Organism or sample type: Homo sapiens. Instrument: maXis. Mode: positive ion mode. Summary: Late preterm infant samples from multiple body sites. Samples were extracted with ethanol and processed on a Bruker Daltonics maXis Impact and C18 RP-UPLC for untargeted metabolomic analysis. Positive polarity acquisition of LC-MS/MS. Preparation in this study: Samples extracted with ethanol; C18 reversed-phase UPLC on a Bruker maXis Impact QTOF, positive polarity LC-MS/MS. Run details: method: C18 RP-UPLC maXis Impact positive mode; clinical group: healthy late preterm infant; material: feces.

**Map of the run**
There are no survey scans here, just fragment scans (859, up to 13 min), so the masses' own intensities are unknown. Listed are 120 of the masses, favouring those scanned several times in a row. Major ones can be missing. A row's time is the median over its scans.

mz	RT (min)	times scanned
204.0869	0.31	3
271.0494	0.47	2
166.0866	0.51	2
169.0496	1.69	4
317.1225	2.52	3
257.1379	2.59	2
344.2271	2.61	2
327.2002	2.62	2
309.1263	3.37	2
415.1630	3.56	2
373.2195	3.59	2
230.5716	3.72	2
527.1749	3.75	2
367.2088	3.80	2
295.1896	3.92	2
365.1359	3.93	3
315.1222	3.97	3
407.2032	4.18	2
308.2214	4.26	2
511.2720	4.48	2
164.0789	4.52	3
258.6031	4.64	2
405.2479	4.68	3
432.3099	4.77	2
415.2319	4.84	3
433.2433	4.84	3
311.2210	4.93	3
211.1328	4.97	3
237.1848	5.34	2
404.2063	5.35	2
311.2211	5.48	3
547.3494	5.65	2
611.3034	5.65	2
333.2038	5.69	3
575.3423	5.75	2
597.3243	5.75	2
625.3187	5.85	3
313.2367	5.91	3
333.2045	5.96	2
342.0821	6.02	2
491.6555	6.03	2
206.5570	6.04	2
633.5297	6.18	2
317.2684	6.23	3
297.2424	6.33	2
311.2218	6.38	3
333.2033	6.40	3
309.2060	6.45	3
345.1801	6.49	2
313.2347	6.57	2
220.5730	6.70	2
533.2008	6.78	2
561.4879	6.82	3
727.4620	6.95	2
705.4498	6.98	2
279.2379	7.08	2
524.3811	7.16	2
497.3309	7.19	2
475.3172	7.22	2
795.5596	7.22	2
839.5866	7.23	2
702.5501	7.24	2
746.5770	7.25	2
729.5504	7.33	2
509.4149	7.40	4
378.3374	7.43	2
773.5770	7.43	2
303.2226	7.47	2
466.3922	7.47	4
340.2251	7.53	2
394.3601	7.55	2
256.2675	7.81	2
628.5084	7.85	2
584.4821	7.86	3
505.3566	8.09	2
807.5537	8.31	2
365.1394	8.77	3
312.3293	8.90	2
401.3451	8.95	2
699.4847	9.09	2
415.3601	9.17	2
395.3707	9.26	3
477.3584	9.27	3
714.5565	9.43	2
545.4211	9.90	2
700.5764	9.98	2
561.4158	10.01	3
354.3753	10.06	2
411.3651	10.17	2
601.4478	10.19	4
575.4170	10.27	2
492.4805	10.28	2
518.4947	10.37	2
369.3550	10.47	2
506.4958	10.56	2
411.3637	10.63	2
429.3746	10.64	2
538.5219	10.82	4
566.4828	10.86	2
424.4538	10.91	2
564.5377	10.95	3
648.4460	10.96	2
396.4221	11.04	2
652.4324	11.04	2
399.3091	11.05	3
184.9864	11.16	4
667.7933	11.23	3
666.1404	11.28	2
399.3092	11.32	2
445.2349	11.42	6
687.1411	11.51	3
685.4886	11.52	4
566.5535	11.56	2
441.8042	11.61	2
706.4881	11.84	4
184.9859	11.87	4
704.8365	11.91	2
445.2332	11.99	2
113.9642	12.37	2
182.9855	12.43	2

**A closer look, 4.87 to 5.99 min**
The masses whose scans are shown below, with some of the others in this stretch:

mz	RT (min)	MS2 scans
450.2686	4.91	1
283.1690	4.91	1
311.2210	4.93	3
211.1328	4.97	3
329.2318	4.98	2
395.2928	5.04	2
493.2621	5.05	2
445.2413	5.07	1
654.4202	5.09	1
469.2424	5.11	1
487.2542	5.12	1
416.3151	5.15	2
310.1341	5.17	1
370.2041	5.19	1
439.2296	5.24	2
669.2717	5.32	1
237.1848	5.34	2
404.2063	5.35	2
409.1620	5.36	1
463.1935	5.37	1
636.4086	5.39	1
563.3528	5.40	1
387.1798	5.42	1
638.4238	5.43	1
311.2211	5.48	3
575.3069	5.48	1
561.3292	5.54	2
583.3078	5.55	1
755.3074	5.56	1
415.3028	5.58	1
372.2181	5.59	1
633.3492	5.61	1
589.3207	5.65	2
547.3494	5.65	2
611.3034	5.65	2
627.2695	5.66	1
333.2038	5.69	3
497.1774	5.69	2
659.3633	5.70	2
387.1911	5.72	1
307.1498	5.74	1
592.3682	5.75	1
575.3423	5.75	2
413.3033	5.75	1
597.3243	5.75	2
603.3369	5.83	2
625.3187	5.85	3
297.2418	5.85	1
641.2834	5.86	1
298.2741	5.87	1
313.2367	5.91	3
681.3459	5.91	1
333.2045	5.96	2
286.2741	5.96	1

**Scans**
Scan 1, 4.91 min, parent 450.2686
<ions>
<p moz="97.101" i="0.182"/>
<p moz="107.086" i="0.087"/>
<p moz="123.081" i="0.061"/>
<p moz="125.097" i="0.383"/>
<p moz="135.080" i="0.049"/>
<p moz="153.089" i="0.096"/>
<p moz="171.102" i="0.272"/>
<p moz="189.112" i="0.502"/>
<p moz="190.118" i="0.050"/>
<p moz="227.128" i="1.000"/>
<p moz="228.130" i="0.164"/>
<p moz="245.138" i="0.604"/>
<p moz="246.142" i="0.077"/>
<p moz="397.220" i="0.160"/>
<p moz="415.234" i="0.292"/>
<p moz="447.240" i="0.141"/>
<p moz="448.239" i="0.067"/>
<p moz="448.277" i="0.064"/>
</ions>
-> Ion formula probably C21H40NO9+.
Peak assignments: 97.101 = C7H13+; 107.086 = C8H11+; 123.081 = C8H11O+; 125.097 = C8H13O+; 135.080 = C9H11O+; 171.102 = C9H15O3+; 189.112 = C9H17O4+; 227.128 = C12H19O4+; 245.138 = C12H21O5+; 397.220 = C21H33O7+ loss of 2 H2O + NH3; 415.234 = C21H35O8+ loss of H2O + NH3

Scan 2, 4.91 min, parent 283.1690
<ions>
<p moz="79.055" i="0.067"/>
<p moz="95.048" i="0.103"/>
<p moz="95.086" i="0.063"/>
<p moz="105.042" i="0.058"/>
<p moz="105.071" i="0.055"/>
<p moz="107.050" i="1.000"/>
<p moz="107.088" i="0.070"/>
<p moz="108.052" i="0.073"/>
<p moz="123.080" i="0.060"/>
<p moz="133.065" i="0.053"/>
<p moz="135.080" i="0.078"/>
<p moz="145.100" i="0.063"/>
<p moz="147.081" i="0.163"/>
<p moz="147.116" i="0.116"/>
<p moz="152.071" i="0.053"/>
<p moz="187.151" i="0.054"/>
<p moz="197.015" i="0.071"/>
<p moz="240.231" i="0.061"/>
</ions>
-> Ion C19H23O2+, likely [M+H]+ of C19H22O2; structure open.
Peak assignments: 79.055 = C6H7+; 95.048 = C6H7O+; 95.086 = C7H11+; 105.071 = C8H9+; 107.050 = C7H7O+; 123.080 = C8H11O+; 133.065 = C9H9O+; 135.080 = C9H11O+; 147.081 = C10H11O+; 187.151 = C14H19+ loss of C5H4O2

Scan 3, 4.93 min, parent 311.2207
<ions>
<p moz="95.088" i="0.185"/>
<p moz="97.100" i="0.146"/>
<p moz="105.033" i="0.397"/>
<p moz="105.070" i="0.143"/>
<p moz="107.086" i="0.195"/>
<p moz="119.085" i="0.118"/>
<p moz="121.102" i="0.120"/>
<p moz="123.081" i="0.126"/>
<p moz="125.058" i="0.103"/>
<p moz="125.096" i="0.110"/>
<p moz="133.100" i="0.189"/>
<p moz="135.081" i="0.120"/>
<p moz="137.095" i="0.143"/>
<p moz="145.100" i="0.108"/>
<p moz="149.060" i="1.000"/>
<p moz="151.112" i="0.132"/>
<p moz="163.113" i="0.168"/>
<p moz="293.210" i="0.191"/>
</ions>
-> Ion formula probably C18H31O4+.
Peak assignments: 97.100 = C7H13+; 105.033 = C7H5O+; 105.070 = C8H9+; 107.086 = C8H11+; 119.085 = C9H11+; 121.102 = C9H13+; 123.081 = C8H11O+; 125.096 = C8H13O+; 135.081 = C9H11O+; 149.060 = C9H9O2+; 151.112 = C10H15O+; 163.113 = C11H15O+; 293.210 = C18H29O3+ loss of H2O

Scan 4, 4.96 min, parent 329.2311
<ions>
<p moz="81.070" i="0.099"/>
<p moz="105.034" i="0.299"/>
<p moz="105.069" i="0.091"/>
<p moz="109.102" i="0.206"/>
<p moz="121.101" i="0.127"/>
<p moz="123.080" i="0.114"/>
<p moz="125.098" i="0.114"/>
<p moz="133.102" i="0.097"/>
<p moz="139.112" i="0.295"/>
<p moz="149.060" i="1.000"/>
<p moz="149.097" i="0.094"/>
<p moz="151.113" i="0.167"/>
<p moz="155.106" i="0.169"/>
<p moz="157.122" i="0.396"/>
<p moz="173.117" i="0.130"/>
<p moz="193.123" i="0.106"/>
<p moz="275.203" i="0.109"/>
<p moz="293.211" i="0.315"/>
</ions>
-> Tentatively the lipid FA 18:2;O3 (C18H32O5, [M+H]+).
Peak assignments: 81.070 = C6H9+; 105.034 = C7H5O+; 105.069 = C8H9+; 109.102 = C8H13+; 121.101 = C9H13+; 123.080 = C8H11O+; 125.098 = C8H13O+; 133.102 = C10H13+; 139.112 = C9H15O+; 149.060 = C9H9O2+; 149.097 = C10H13O+; 151.113 = C10H15O+; 157.122 = C9H17O2+; 173.117 = C9H17O3+; 275.203 = C18H27O2+ loss of 3 H2O; 293.211 = C18H29O3+ loss of 2 H2O

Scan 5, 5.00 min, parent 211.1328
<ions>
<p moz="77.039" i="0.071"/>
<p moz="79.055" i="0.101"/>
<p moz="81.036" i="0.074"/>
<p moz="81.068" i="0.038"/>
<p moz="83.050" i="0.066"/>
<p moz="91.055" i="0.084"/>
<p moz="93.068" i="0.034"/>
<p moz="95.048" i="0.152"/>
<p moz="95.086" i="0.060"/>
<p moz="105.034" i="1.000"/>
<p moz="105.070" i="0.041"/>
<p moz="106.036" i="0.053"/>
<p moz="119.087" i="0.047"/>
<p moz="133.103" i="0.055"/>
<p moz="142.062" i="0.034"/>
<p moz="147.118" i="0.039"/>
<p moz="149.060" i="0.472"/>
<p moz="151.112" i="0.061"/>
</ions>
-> Ion C12H19O3+, likely [M+H]+ of C12H18O3; structure open.
Peak assignments: 77.039 = C6H5+; 79.055 = C6H7+; 83.050 = C5H7O+; 91.055 = C7H7+; 95.048 = C6H7O+; 95.086 = C7H11+; 105.034 = C7H5O+; 105.070 = C8H9+; 119.087 = C9H11+ loss of C3H8O3; 133.103 = C10H13+ loss of C2H6O3; 149.060 = C9H9O2+; 151.112 = C10H15O+ loss of C2H4O2

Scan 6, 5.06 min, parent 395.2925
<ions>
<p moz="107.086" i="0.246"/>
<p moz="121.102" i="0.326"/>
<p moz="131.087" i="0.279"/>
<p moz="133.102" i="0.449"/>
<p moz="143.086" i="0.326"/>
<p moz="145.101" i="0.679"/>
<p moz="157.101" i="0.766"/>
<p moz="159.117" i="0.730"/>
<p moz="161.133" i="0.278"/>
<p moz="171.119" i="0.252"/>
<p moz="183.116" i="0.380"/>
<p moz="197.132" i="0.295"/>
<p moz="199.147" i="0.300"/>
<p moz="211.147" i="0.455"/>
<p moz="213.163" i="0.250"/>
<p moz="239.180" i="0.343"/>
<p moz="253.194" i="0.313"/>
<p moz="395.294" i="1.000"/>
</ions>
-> Ion formula probably C27H39O2+. A better scan would help confirm this.
Peak assignments: 107.086 = C8H11+; 121.102 = C9H13+; 131.087 = C10H11+; 133.102 = C10H13+; 143.086 = C11H11+; 145.101 = C11H13+; 157.101 = C12H13+; 159.117 = C12H15+; 161.133 = C12H17+; 171.119 = C13H15+; 197.132 = C15H17+; 213.163 = C16H21+; 239.180 = C18H23+; 253.194 = C19H25+; 395.294 = C27H39O2+ (precursor)

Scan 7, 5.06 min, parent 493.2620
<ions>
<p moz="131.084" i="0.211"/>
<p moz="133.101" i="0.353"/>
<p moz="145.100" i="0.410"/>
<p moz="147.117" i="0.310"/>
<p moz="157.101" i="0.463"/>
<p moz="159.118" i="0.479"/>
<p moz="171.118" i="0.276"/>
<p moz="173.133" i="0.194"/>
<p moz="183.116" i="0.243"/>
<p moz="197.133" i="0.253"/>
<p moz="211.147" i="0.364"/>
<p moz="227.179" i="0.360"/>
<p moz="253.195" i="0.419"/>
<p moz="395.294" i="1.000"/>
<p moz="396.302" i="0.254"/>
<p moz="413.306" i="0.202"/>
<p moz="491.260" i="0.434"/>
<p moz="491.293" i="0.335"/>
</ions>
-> Precursor loses SO3 to 413.306. Low-mass fragments fit 159.118 C12H15+, 147.117 C11H15+. Formula candidates: C27H41O6S+ 0.15. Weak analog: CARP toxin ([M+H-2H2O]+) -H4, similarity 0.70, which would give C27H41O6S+.

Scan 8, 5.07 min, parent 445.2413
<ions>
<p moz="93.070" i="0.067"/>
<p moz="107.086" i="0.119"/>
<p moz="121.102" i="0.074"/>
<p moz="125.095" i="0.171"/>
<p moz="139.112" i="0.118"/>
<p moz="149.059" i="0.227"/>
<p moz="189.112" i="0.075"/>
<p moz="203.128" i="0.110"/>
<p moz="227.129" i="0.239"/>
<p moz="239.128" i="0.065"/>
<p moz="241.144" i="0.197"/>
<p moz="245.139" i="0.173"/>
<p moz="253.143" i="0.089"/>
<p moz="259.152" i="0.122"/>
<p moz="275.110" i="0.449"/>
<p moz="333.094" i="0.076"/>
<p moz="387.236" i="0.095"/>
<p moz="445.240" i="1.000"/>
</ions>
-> Ion formula probably C20H38NaO9+. This ion alone may not settle the call.
Peak assignments: 93.070 = C7H9+; 107.086 = C8H11+; 121.102 = C9H13+; 139.112 = C9H15O+; 189.112 = C9H17O4+; 203.128 = C10H19O4+; 227.129 = C12H19O4+; 253.143 = C12H22NaO4+; 259.152 = C11H24NaO5+; 275.110 = C10H20NaO7+; 387.236 = C18H36NaO7+ loss of C2H2O2; 445.240 = C20H38NaO9+ (precursor)

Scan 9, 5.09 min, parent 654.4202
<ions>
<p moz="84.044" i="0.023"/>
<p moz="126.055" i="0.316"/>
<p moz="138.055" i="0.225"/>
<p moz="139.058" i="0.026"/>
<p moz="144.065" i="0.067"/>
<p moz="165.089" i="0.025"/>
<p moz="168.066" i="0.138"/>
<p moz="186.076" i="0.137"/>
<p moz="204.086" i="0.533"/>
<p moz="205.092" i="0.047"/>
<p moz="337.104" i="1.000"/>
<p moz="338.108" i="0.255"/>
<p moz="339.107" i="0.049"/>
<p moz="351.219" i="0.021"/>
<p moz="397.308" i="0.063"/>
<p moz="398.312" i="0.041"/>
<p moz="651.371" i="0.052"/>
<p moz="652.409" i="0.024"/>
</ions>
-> Ion C35H60NO10+, likely [M+H]+ of C35H59NO10; structure open.
Chance of each structure for C35H59NO10 [M+H]+: CC(=O)NC1C(OC2CC3CC(O)CCC3(C)C3CC(O)C4(C)C(C(C)CCCC(C)C(=O)O)CCC4C23)OC(CO)C(O)C1O (in silico): 0.07; CC(=O)NC1C(OC2CCC3(C)C(C2)CC(O)C2C3CC(O)C3(C)C(C(C)CCCC(C)C(=O)O)CCC23)OC(CO)C(O)C1O (in silico): 0.05; CC(=O)NC1C(OC2CC3C(C(O)CC4CC(O)CCC43C)C3CCC(C(C)CCCC(C)C(=O)O)C23C)OC(CO)C(O)C1O (in silico): 0.05; not listed: 0.83
Peak assignments: 126.055 = C6H8NO2+; 138.055 = C7H8NO2+; 144.065 = C6H10NO3+; 168.066 = C8H10NO3+; 186.076 = C8H12NO4+; 204.086 = C8H14NO5+; 397.308 = C27H41O2+

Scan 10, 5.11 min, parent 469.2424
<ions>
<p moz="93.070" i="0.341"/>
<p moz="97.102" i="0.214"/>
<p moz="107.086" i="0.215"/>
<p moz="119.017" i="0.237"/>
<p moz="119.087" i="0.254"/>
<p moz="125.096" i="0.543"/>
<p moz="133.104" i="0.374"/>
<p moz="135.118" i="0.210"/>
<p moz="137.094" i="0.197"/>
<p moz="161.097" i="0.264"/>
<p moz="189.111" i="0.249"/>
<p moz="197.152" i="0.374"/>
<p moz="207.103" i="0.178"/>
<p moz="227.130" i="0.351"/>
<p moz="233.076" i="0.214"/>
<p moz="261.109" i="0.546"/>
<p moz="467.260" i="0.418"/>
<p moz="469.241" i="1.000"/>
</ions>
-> Ion formula probably C22H38NaO9+.
Peak assignments: 93.070 = C7H9+; 97.102 = C7H13+; 107.086 = C8H11+; 119.087 = C9H11+; 135.118 = C10H15+; 137.094 = C7H14NaO+; 161.097 = C11H13O+; 197.152 = C10H22NaO2+; 207.103 = C12H15O3+; 227.130 = C12H19O4+; 261.109 = C13H18NaO4+; 469.241 = C22H38NaO9+ (precursor)

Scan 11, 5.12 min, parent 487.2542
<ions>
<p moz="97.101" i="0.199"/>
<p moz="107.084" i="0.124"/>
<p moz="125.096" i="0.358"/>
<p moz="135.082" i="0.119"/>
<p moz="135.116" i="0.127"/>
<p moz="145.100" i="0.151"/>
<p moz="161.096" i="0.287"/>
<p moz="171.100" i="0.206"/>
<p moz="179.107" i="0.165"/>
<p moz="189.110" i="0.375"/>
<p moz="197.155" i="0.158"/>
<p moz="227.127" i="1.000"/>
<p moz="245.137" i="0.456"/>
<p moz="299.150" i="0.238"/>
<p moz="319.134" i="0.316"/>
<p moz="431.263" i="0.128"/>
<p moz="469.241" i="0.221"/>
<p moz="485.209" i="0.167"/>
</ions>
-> Low-mass fragments fit 97.101 C7H13+.

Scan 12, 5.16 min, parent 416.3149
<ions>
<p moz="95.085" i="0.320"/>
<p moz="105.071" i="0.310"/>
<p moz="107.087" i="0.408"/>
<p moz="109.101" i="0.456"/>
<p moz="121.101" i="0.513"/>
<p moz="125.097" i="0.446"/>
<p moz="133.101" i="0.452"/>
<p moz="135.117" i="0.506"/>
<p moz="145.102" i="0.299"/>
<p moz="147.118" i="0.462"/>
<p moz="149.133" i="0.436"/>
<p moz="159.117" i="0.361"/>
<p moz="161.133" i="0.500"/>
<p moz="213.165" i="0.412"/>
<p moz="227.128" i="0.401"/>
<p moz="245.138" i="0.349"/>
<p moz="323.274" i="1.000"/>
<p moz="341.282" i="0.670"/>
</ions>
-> Glycolithocholic acid, CC(CCC(=O)NCC(=O)O)C1CCC2C3CCC4CC(O)CCC4(C)C3CCC12C or a close isomer (C26H43NO4, [M+H-H2O]+). Likely class: Steroids and steroid derivatives.
Chance of each structure for C26H43NO4 [M+H-H2O]+: Glycolithocholic acid, CC(CCC(=O)NCC(=O)O)C1CCC2C3CCC4CC(O)CCC4(C)C3CCC12C: 0.48; CC(CCC(=O)O)C1CCC2C3CCC4CC(OC(=O)CN)CCC4(C)C3CCC12C: 0.03; not listed: 0.49
Peak assignments: 95.085 = C7H11+; 105.071 = C8H9+; 107.087 = C8H11+; 109.101 = C8H13+; 121.101 = C9H13+; 125.097 = C8H13O+; 133.101 = C10H13+; 135.117 = C10H15+; 145.102 = C11H13+; 147.118 = C11H15+; 149.133 = C11H17+; 159.117 = C12H15+; 161.133 = C12H17+; 213.165 = C16H21+; 323.274 = C24H35+ loss of C2H7NO3; 341.282 = C24H37O+ loss of C2H5NO2

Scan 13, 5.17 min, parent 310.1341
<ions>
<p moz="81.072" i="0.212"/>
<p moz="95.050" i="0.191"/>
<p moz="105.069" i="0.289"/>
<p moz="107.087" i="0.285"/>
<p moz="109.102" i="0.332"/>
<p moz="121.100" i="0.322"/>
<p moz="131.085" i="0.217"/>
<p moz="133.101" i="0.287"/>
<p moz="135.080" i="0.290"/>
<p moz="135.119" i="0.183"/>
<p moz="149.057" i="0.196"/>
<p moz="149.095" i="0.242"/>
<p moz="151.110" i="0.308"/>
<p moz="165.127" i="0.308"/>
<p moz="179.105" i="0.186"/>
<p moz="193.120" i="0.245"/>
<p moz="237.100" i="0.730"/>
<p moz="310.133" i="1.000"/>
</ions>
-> Low-mass fragments fit 135.119 C10H15+, 109.102 C8H13+, 107.087 C8H11+, 81.072 C6H9+.

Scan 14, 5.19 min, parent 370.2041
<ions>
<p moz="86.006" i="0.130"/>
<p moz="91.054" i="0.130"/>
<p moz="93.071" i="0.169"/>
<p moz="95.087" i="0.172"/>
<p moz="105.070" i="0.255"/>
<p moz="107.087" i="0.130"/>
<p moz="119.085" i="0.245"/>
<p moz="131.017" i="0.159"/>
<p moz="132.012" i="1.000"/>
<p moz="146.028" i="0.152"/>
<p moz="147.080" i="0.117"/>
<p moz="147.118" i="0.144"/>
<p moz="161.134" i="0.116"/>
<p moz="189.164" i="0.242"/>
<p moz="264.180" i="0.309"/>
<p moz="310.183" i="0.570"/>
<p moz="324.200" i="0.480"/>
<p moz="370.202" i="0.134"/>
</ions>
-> Ion C19H32NO4S+, likely [M+H]+ of C19H31NO4S; structure open.
Peak assignments: 86.006 = C3H4NS+; 91.054 = C7H7+; 93.071 = C7H9+; 95.087 = C7H11+; 105.070 = C8H9+; 107.087 = C8H11+; 119.085 = C9H11+; 131.017 = C5H7O2S+; 132.012 = C4H6NO2S+; 146.028 = C5H8NO2S+; 147.080 = C10H11O+; 147.118 = C11H15+; 161.134 = C12H17+; 189.164 = C14H21+; 264.180 = C16H26NS+; 310.183 = C17H28NO2S+ loss of C2H4O2; 324.200 = C18H30NO2S+ loss of CH2O2; 370.202 = C19H32NO4S+ (precursor)

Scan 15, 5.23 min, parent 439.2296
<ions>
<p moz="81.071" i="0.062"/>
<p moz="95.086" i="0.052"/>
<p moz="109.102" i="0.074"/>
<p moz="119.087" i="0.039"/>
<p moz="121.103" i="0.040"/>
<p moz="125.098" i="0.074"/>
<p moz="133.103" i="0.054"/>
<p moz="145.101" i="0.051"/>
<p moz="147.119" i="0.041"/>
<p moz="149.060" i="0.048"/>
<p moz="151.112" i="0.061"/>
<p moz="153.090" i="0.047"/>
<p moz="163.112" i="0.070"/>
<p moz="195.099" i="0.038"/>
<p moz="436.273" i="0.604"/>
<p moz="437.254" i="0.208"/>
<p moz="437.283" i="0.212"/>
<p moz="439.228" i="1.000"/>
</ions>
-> Low-mass fragments fit 133.103 C10H13+, 125.098 C8H13O+, 121.103 C9H13+, 119.087 C9H11+, 109.102 C8H13+, 81.071 C6H9+.

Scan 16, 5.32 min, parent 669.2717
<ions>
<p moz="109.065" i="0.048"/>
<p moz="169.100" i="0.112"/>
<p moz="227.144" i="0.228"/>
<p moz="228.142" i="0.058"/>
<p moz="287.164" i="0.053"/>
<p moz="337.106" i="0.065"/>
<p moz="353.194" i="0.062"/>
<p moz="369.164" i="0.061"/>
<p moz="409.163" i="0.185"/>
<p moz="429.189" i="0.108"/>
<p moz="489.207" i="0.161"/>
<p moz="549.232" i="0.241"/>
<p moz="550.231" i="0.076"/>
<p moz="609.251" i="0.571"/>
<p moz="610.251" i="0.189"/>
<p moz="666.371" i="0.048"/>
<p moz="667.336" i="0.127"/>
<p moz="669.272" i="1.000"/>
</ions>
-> Ion formula probably C30H46NaO15+. A better scan would help confirm this.
Peak assignments: 109.065 = C7H9O+; 227.144 = C16H19O+; 429.189 = C22H30NaO7+; 609.251 = C28H42NaO13+ loss of C2H4O2; 669.272 = C30H46NaO15+ (precursor)

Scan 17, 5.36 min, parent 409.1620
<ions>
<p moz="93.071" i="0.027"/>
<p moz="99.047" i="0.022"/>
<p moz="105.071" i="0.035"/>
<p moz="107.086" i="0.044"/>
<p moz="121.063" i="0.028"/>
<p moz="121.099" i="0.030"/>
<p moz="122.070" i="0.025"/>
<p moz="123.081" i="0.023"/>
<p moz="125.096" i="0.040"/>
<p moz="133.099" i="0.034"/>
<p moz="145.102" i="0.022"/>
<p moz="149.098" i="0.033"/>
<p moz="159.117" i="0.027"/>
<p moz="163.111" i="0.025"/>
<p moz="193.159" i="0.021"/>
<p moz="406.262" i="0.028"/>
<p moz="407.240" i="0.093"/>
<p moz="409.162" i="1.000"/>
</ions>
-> Ion formula probably C22H26NaO6+.
Peak assignments: 93.071 = C7H9+; 105.071 = C8H9+; 107.086 = C8H11+; 121.063 = C6H10NaO+; 123.081 = C8H11O+; 125.096 = C8H13O+; 145.102 = C11H13+; 149.098 = C10H13O+; 409.162 = C22H26NaO6+ (precursor)

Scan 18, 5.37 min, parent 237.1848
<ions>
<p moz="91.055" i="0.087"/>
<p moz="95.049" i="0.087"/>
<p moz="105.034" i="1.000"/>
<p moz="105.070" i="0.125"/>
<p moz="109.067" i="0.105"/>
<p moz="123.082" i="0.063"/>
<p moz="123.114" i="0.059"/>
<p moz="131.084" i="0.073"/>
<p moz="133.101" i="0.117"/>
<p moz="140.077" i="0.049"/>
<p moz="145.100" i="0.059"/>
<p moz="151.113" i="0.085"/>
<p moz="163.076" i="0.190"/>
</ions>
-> Ion C15H25O2+, likely [M+H]+ of C15H24O2; structure open. A better scan would help confirm this.
Peak assignments: 91.055 = C7H7+; 95.049 = C6H7O+; 105.034 = C7H5O+; 105.070 = C8H9+; 123.082 = C8H11O+; 133.101 = C10H13+; 151.113 = C10H15O+ loss of C5H10O

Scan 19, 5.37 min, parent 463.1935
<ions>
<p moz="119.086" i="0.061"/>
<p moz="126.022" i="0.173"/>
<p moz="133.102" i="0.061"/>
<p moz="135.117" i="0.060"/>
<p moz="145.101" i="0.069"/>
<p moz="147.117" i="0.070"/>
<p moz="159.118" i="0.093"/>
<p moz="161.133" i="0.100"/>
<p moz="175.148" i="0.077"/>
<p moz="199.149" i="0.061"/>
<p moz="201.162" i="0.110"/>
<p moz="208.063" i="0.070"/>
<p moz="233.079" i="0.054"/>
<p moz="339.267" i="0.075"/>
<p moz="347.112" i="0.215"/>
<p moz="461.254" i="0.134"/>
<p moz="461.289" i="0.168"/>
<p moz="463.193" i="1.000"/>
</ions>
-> Ion formula probably C22H32NaO9+. A better scan would help confirm this.
Peak assignments: 119.086 = C9H11+; 133.102 = C10H13+; 135.117 = C10H15+; 147.117 = C11H15+; 159.118 = C12H15+; 161.133 = C12H17+; 199.149 = C15H19+; 233.079 = C11H14NaO4+; 347.112 = C16H20NaO7+; 463.193 = C22H32NaO9+ (precursor)

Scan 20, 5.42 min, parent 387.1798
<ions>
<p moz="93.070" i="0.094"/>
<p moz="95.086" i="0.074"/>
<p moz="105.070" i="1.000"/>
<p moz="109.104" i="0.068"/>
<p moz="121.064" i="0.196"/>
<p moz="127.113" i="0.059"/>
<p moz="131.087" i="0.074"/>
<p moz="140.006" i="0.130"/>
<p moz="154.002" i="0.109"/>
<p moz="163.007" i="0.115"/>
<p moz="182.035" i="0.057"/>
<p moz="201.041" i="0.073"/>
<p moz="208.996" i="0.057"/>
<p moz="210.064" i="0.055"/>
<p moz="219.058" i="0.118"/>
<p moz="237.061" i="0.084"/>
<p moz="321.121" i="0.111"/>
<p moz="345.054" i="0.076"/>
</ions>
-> Ion C22H27O6+, likely [M+H]+ of C22H26O6; structure open.
Chance of each structure for C22H26O6 [M+H]+: Cc1ccc(C2OC3COC(c4ccc(C)cc4)OC3C(C(O)CO)O2)cc1: 0.43; Cc1cccc(C2OC3COC(c4cccc(C)c4)OC3C(C(O)CO)O2)c1: 0.08; Cc1ccc(C2OC3COC(c4ccccc4C)OC3C(C(O)CO)O2)cc1: 0.06; Cc1ccccc1C1OC2COC(c3ccccc3C)OC2C(C(O)CO)O1: 0.03; not listed: 0.40
Peak assignments: 93.070 = C7H9+; 95.086 = C7H11+; 105.070 = C8H9+; 121.064 = C8H9O+; 127.113 = C8H15O+; 131.087 = C10H11+; 201.041 = C8H9O6+

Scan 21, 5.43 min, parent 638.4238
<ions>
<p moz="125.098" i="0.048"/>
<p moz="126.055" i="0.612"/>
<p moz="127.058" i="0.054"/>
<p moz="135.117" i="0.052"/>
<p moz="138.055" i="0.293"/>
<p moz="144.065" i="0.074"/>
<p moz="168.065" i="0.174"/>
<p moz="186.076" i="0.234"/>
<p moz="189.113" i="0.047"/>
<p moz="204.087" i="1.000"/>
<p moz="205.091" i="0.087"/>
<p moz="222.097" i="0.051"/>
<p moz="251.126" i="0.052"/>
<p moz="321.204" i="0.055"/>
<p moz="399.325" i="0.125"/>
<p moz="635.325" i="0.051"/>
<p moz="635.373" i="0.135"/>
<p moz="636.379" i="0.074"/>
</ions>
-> Ion C35H60NO9+, likely [M+H]+ of C35H59NO9; structure open.
Chance of each structure for C35H59NO9 [M+H]+: CC(=O)NC1C(OC2CC3CC(O)CCC3(C)C3CCC4(C)C(C(C)CCCC(C)C(=O)O)CCC4C23)OC(CO)C(O)C1O (in silico): 0.09; CC(=O)NC1C(OC2CCC3(C)C(C2)CC(O)C2C3CCC3(C)C(C(C)CCCC(C)C(=O)O)CCC23)OC(CO)C(O)C1O (in silico): 0.03; not listed: 0.88
Peak assignments: 125.098 = C8H13O+; 126.055 = C6H8NO2+; 135.117 = C10H15+; 138.055 = C7H8NO2+; 144.065 = C6H10NO3+; 168.065 = C8H10NO3+; 186.076 = C8H12NO4+; 189.113 = C9H17O4+; 204.087 = C8H14NO5+; 222.097 = C8H16NO6+; 399.325 = C27H43O2+

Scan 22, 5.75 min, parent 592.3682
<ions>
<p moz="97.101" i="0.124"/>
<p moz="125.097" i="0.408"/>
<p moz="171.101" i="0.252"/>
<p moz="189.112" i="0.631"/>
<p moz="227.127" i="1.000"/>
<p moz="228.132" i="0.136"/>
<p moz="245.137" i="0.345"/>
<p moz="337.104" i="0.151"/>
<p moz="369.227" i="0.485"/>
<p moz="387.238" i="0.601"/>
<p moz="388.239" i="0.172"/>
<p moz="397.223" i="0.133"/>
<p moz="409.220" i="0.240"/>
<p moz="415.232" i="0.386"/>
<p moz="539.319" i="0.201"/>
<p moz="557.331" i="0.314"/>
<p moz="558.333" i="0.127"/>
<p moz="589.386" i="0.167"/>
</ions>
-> Ion C29H54NO11+, likely [M+NH4]+ of C29H50O11; structure open.
Peak assignments: 97.101 = C7H13+; 125.097 = C8H13O+; 171.101 = C9H15O3+; 189.112 = C9H17O4+; 227.127 = C12H19O4+; 245.137 = C12H21O5+; 369.227 = C20H33O6+; 387.238 = C20H35O7+; 415.232 = C21H35O8+; 539.319 = C29H47O9+ loss of 2 H2O + NH3; 557.331 = C29H49O10+ loss of H2O + NH3

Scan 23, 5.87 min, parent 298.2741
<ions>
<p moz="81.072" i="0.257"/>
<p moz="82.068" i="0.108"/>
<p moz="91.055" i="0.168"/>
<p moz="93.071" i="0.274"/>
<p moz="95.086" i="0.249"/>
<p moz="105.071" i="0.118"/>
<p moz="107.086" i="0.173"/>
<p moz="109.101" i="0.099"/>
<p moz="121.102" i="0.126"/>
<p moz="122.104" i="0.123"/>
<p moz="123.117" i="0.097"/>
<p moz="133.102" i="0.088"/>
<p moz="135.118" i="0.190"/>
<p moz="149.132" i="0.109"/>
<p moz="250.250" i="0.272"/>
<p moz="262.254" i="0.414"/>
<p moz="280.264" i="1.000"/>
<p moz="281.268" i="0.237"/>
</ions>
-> Ion C18H36NO2+, likely [M+H]+ of C18H35NO2; structure open.
Peak assignments: 81.072 = C6H9+; 91.055 = C7H7+; 93.071 = C7H9+; 95.086 = C7H11+; 105.071 = C8H9+; 107.086 = C8H11+; 109.101 = C8H13+; 121.102 = C9H13+; 123.117 = C9H15+; 133.102 = C10H13+; 135.118 = C10H15+; 149.132 = C11H17+; 262.254 = C18H32N+ loss of 2 H2O; 280.264 = C18H34NO+ loss of H2O

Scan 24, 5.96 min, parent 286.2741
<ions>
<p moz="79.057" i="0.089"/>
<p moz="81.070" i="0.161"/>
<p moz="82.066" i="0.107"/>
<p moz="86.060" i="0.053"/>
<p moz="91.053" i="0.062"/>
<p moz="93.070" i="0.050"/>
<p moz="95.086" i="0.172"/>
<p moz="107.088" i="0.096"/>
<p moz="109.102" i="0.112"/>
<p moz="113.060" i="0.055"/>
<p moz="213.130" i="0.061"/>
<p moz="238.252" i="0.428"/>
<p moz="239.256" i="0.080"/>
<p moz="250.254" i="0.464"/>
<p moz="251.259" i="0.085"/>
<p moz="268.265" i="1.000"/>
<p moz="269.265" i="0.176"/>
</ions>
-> Ion C17H36NO2+, likely [M+H]+ of C17H35NO2; structure open.
Peak assignments: 81.070 = C6H9+; 82.066 = C5H8N+; 86.060 = C4H8NO+; 91.053 = C7H7+; 93.070 = C7H9+; 95.086 = C7H11+; 107.088 = C8H11+; 109.102 = C8H13+; 113.060 = C6H9O2+; 238.252 = C16H32N+ loss of CH4O2; 250.254 = C17H32N+ loss of 2 H2O; 268.265 = C17H34NO+ loss of H2O

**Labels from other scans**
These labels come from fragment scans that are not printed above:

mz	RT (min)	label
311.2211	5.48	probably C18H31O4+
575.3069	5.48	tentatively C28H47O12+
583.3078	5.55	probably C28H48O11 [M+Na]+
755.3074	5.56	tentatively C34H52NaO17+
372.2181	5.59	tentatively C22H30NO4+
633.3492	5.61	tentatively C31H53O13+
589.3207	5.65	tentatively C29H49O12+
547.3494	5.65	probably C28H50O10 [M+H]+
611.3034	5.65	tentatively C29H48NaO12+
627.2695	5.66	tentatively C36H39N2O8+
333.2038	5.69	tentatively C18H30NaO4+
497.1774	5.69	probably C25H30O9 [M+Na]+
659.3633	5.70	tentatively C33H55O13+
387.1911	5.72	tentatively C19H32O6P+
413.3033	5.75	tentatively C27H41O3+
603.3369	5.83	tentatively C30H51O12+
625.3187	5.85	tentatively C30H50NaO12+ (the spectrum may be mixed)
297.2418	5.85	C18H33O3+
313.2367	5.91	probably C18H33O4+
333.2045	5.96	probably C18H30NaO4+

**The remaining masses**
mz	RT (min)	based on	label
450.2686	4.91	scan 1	tentatively C21H40NO9+
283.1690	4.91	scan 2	probably C19H22O2 [M+H]+
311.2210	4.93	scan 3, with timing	probably [M+H-H2O]+ of the molecule that gives 329.2318 (tentatively FA 18:2;O3)
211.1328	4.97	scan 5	probably C12H18O3 [M+H]+
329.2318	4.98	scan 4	tentatively FA 18:2;O3, C18H32O5 [M+H]+
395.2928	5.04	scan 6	tentatively C27H39O2+
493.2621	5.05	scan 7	unknown
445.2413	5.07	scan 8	tentatively C20H38NaO9+
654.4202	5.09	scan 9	probably C35H59NO10 [M+H]+
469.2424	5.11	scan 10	tentatively C22H38NaO9+
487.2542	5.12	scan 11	unknown
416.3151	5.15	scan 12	Glycolithocholic acid or an isomer, C26H43NO4 [M+H-H2O]+
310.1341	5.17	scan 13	unknown
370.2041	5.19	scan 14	probably C19H31NO4S [M+H]+
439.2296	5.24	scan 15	unknown
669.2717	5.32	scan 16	tentatively C30H46NaO15+
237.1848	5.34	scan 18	probably C15H24O2 [M+H]+
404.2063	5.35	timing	probably [M+NH4]+ of the molecule that gives 387.1798 (C22H26O6)
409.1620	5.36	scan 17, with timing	probably [M+Na]+ of the molecule that gives 387.1798 (C22H26O6)
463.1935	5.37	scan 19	tentatively C22H32NaO9+
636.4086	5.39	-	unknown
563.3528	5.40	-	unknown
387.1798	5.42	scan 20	probably C22H26O6 [M+H]+
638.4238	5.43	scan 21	probably C35H59NO9 [M+H]+
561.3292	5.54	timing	probably [M+H]+ of the molecule that gives 583.3078 (C28H48O11)
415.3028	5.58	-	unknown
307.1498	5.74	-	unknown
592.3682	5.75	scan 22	probably C29H50O11 [M+NH4]+
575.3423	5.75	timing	probably [M+H]+ of the molecule that gives 592.3682 (C29H50O11)
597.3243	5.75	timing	probably [M+Na]+ of the molecule that gives 592.3682 (C29H50O11)
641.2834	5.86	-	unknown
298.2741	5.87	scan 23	probably C18H35NO2 [M+H]+
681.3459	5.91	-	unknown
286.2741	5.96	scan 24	probably C17H35NO2 [M+H]+

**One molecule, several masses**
- At 4.98 min, 2 masses probably come from one molecule, tentatively FA 18:2;O3 (C18H32O5): 329.2318 [M+H]+ and 311.2210 [M+H-H2O]+.
- At 5.42 min, 3 masses probably come from one molecule, C22H26O6: 387.1798 [M+H]+, 409.1620 [M+Na]+ and 404.2063 [M+NH4]+.
- At 5.55 min, 2 masses probably come from one molecule, C28H48O11: 583.3078 [M+Na]+ and 561.3292 [M+H]+.
- At 5.75 min, 3 masses probably come from one molecule, C29H50O11: 592.3682 [M+NH4]+, 575.3423 [M+H]+ and 597.3243 [M+Na]+.